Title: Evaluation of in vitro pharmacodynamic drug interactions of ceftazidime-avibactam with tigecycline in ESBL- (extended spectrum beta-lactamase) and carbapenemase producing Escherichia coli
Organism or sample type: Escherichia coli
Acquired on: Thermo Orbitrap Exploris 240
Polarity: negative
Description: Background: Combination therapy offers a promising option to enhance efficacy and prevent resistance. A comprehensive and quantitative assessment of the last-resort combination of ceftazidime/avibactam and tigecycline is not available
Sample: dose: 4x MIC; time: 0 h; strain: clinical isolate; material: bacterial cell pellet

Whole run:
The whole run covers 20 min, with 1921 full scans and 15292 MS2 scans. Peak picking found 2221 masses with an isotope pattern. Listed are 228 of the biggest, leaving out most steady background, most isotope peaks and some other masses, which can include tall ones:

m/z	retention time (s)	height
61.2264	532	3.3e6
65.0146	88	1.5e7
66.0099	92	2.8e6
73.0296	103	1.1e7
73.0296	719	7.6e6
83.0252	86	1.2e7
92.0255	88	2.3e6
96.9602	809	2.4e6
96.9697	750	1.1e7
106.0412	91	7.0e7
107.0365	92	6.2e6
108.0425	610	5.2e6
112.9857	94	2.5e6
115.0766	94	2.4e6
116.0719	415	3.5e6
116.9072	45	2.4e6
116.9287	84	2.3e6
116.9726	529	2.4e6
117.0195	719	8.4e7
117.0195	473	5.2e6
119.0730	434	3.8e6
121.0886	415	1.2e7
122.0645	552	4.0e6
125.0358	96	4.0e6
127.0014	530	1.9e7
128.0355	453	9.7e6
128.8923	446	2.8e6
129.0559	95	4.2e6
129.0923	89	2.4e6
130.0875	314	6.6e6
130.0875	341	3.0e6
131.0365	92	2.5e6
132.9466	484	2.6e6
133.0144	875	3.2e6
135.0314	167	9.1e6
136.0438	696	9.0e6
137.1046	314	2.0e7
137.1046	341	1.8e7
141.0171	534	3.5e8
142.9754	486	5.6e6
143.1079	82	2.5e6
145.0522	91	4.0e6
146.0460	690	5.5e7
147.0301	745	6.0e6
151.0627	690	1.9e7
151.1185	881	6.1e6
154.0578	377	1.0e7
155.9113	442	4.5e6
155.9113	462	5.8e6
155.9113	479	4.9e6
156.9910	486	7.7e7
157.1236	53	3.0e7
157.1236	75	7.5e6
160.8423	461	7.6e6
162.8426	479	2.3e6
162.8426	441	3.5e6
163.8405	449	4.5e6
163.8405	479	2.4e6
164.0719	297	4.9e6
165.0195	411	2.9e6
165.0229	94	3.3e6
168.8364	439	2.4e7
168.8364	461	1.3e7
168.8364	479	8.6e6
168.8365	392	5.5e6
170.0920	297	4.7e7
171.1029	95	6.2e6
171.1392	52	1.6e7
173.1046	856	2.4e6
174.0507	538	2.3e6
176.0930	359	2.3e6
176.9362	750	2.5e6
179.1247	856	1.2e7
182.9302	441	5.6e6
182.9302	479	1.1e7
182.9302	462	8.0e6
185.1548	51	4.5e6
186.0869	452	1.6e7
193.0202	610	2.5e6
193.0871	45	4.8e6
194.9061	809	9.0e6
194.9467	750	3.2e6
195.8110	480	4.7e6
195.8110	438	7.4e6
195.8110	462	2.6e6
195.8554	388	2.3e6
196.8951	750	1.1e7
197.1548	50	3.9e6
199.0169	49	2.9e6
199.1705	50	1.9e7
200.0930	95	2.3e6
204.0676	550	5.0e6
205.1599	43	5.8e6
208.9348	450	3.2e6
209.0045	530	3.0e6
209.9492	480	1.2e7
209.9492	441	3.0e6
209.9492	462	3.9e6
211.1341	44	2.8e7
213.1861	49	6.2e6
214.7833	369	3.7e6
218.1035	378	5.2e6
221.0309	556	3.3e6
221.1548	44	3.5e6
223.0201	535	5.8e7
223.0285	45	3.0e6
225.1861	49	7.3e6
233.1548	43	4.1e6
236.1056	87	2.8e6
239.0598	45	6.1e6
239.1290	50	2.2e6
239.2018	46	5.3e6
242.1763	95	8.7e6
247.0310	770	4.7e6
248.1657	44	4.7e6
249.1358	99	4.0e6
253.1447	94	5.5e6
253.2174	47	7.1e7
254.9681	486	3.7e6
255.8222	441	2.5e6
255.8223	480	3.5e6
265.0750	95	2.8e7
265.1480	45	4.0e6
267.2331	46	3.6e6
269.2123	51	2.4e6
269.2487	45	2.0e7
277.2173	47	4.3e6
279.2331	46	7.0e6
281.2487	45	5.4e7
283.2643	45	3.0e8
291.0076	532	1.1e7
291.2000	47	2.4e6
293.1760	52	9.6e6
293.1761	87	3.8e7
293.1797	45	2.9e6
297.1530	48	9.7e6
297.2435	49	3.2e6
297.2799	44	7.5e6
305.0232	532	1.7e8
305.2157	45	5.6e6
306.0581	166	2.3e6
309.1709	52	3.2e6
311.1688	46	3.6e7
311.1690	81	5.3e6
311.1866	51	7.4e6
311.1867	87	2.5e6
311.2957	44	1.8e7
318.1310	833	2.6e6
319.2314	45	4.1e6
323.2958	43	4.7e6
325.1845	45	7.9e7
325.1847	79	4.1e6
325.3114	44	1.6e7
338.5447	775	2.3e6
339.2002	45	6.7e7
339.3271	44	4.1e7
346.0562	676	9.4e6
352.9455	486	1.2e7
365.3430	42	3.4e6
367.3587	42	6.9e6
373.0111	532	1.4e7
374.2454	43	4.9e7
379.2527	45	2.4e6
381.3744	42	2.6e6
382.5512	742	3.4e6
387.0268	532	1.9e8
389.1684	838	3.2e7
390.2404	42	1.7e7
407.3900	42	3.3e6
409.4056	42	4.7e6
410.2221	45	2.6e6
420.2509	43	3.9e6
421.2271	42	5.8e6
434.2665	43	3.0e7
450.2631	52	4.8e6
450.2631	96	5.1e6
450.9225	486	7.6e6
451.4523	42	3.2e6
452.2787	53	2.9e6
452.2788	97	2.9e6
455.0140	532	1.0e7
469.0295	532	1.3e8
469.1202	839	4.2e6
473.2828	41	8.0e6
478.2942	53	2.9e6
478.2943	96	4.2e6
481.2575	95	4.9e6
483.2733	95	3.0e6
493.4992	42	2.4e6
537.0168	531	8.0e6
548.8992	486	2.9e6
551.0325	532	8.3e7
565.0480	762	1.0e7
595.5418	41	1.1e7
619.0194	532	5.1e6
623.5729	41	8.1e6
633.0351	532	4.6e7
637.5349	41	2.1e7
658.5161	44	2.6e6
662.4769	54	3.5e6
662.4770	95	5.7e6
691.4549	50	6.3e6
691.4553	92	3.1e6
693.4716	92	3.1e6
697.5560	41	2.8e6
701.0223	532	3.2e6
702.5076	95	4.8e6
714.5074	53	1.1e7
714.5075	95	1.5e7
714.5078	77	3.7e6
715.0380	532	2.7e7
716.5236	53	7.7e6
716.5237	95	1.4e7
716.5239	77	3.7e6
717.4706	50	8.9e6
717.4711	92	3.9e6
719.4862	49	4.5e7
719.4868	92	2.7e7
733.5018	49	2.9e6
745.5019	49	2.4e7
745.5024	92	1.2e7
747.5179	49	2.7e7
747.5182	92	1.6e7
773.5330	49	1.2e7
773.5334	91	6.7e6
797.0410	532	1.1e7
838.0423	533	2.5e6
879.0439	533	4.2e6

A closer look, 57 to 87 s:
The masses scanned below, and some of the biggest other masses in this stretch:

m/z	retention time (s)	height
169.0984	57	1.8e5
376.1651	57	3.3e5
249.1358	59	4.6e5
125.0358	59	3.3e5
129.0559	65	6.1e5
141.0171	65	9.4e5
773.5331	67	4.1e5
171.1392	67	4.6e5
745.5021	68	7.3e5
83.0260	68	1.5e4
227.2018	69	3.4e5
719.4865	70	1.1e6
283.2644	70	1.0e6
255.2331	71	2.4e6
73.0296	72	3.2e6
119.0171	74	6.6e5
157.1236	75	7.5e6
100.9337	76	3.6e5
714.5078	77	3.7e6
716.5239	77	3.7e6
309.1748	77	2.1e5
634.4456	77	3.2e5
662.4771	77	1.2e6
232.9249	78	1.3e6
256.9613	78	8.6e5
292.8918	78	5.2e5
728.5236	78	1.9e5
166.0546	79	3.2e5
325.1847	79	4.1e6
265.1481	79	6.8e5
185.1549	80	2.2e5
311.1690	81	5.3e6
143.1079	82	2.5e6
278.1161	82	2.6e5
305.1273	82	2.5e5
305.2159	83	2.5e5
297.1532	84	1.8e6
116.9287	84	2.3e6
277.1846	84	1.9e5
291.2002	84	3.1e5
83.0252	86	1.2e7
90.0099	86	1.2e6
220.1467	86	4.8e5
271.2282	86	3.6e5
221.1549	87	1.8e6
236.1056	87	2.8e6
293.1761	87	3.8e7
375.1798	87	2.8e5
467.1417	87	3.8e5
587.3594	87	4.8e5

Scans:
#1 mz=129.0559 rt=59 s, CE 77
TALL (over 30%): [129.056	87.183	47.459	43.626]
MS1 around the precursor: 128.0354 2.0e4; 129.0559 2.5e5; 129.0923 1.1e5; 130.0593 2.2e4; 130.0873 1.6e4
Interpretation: Ion formula C6H9O3-; adduct and structure open. A better scan would help confirm this.

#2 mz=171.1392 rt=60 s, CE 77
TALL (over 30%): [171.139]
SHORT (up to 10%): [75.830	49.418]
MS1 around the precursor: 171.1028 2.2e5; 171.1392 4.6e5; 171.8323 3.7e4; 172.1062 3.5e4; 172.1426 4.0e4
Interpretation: Ion formula C10H19O2-; adduct and structure open. A better scan would help confirm this.

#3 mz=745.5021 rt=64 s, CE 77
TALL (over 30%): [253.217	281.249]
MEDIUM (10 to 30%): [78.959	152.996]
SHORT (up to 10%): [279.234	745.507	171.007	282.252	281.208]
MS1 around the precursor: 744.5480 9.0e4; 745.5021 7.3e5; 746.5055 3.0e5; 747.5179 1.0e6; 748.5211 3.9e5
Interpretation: Level 3: PG 16:1_18:1 | C40H75O10P | [M-H]-. Double-bond positions are not determined.
Annotated peaks: 78.959 O3P-; 152.996 C3H6O5P-; 253.217 C16H29O2-; 279.234 C18H31O2-; 281.249 C18H33O2-; 745.507 C40H74O10P- precursor

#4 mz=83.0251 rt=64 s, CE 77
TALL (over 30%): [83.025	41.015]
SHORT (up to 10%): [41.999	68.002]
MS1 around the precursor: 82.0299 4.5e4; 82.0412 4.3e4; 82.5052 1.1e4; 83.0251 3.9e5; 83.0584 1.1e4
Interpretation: Ion C3H3N2O-, likely [M-H]- of C3H4N2O; structure open. (p = 0.99).
Possible structures for C3H4N2O [M-H]- (probability): N-cyanoacetamide, CC(=O)NC#N: 30%; none of these: 70%
Annotated peaks: 41.999 CNO- loss of C2H3N; 68.002 C2N2O-•; 83.025 C3H3N2O- precursor

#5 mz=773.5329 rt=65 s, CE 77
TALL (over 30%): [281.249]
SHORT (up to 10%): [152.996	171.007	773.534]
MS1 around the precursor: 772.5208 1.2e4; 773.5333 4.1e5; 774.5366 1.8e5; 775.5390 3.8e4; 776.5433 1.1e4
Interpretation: Lipid: PG 18:1_18:1 (C42H79O10P, [M-H]-). Chain lengths come from the fragments; sn-positions and double-bond positions are open.
Annotated peaks: 152.996 C3H6O5P-; 281.249 C18H33O2-; 773.534 C42H78O10P- precursor

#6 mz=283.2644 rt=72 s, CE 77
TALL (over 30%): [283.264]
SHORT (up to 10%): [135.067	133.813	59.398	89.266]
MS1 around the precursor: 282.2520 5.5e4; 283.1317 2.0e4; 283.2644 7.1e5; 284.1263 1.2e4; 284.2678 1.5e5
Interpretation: Ion formula C18H35O2-; adduct and structure open. A better scan would help confirm this.

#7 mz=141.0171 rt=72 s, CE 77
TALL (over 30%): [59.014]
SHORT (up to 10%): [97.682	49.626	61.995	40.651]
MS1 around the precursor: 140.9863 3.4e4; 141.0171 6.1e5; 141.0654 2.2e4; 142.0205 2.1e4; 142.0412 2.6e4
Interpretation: Ion formula probably C4H6NaO4-. This ion alone may not settle the call. (p = 0.73).
Annotated peaks: 59.014 C2H3O2- loss of C2H3NaO2

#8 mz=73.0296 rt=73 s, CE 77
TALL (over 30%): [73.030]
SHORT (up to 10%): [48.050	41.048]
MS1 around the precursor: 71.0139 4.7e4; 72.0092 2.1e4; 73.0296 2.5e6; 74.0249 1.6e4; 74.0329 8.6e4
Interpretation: Ion formula C3H5O2-; adduct and structure open. A better scan would help confirm this.

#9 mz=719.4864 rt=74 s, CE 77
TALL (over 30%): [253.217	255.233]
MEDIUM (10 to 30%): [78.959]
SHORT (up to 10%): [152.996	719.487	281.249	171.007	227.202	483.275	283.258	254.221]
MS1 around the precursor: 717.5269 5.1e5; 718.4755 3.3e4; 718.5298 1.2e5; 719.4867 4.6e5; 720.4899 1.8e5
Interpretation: PG 16:0_16:1, C38H73O10P, [M-H]-; phosphatidylglycerol (or its isomer BMP) by its class-specific fragments. Chain lengths come from the fragments; sn-positions and double-bond positions are open.
Annotated peaks: 78.959 O3P-; 152.996 C3H6O5P-; 253.217 C16H29O2-; 255.233 C16H31O2-; 281.249 C18H33O2-; 719.487 C38H72O10P- precursor

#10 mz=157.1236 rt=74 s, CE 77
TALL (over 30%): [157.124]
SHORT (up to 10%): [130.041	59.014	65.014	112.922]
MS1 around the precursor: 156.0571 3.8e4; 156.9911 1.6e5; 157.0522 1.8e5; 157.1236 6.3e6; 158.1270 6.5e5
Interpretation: Ion C9H17O2-, likely [M-H]- of C9H18O2; structure open.

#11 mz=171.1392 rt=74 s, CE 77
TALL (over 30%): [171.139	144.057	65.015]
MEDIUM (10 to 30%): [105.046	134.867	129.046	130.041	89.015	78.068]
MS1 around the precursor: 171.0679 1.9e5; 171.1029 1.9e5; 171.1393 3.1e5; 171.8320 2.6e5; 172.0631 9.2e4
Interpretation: Ion C10H19O2-, likely [M-H]- of C10H20O2; structure open. The spectrum may be mixed.

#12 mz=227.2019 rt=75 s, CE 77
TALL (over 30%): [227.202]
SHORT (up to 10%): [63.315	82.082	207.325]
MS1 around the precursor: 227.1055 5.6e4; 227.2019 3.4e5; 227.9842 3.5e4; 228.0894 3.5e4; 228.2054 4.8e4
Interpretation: Ion formula C14H27O2-; adduct and structure open. A better scan would help confirm this.

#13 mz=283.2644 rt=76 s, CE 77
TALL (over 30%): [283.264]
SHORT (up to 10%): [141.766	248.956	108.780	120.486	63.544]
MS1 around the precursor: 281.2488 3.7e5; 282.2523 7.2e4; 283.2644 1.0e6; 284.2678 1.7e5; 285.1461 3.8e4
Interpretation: Ion formula C18H35O2-; adduct and structure open. A better scan would help confirm this.

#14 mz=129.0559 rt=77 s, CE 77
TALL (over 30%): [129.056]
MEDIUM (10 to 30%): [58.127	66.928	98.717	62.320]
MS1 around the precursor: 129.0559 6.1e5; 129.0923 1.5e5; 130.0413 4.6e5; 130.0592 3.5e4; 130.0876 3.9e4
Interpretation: Ion formula C6H9O3-; adduct and structure open. A better scan would help confirm this.

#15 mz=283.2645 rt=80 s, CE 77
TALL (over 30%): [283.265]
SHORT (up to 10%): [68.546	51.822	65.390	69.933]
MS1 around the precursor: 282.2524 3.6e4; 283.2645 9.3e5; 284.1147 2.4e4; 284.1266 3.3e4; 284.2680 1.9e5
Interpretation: Ion formula C18H35O2-; adduct and structure open. A better scan would help confirm this.

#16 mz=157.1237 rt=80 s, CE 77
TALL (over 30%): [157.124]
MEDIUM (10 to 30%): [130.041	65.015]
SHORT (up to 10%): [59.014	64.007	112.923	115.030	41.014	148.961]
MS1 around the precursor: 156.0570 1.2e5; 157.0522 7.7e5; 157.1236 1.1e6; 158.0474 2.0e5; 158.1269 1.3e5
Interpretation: Ion C9H17O2-, likely [M-H]- of C9H18O2; structure open.

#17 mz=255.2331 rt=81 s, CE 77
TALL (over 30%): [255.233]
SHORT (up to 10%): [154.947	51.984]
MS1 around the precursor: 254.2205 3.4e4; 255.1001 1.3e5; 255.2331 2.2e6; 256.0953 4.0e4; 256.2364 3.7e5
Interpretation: Ion formula probably C16H31O2-. A better scan would help confirm this.

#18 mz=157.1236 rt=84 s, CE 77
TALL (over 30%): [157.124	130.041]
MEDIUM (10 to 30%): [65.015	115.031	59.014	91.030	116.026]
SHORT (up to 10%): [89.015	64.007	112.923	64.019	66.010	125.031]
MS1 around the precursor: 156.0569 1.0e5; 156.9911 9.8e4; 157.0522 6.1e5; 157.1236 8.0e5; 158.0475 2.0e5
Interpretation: Ion C9H17O2-, likely [M-H]- of C9H18O2; structure open. The spectrum may be mixed.

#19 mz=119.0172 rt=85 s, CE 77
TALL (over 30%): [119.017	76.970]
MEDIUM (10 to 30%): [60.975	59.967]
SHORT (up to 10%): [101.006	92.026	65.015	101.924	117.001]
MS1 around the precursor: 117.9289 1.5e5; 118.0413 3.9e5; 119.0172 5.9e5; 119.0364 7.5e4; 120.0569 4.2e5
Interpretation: Ion formula probably C4H7O2S-. (p = 0.51). Class: Sulfonyls.
Annotated peaks: 60.975 CHOS- loss of C3H6O; 76.970 CHO2S- loss of C3H6; 101.006 C4H5OS- loss of H2O; 119.017 C4H7O2S- precursor

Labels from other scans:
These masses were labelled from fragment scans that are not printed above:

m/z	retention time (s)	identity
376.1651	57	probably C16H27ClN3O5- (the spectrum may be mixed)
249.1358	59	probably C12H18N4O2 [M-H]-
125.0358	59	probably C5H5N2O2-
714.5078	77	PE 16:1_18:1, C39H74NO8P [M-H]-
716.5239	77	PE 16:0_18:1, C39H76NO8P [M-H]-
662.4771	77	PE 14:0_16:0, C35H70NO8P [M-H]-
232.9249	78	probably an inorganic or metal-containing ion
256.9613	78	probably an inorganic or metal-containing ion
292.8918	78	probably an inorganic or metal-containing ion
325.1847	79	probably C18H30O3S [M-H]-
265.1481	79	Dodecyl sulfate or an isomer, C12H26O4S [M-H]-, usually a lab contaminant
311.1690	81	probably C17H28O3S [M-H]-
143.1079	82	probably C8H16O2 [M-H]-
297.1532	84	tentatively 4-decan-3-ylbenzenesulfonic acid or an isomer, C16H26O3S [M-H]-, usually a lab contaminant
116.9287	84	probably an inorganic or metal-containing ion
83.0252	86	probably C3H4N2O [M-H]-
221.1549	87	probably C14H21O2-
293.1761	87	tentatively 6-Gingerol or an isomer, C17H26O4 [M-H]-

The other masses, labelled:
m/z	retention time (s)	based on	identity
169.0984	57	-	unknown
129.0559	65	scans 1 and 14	probably C6H9O3-
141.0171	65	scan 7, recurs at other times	tentatively C4H6NaO4- (perhaps background, or a peak's tail)
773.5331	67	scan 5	PG 18:1_18:1 or its isomer BMP, C42H79O10P [M-H]-
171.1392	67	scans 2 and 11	probably C10H20O2 [M-H]- (the spectrum may be mixed)
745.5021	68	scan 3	PG 16:1_18:1 or its isomer BMP, C40H75O10P [M-H]-
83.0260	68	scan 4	probably C3H4N2O [M-H]-
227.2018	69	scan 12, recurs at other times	probably C14H27O2- (perhaps background, or a peak's tail)
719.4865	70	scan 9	PG 16:0_16:1 or its isomer BMP, C38H73O10P [M-H]-
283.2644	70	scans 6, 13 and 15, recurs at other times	probably C18H35O2- (perhaps background, or a peak's tail)
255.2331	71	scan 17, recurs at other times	tentatively C16H31O2- (perhaps background, or a peak's tail)
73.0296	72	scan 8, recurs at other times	probably C3H5O2- (perhaps background, or a peak's tail)
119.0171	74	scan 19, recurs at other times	tentatively C4H7O2S- (perhaps background, or a peak's tail)
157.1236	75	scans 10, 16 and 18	probably C9H18O2 [M-H]-
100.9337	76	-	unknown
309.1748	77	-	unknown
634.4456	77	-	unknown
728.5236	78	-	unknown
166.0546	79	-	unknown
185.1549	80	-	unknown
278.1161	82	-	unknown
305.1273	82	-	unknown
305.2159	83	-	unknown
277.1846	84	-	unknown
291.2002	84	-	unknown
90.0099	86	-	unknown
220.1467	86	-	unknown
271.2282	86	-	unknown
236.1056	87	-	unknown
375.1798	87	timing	probably [M-H+CH3COONa]- of the molecule that gives 293.1761 (tentatively 6-Gingerol or an isomer)
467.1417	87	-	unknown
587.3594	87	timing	probably [2M-H]- of the molecule that gives 293.1761 (tentatively 6-Gingerol or an isomer)

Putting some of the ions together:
- At 87 s, 3 masses probably come from one molecule, tentatively 6-Gingerol or an isomer (C17H26O4): 293.1761 [M-H]-, 375.1798 [M-H+CH3COONa]- and 587.3594 [2M-H]-.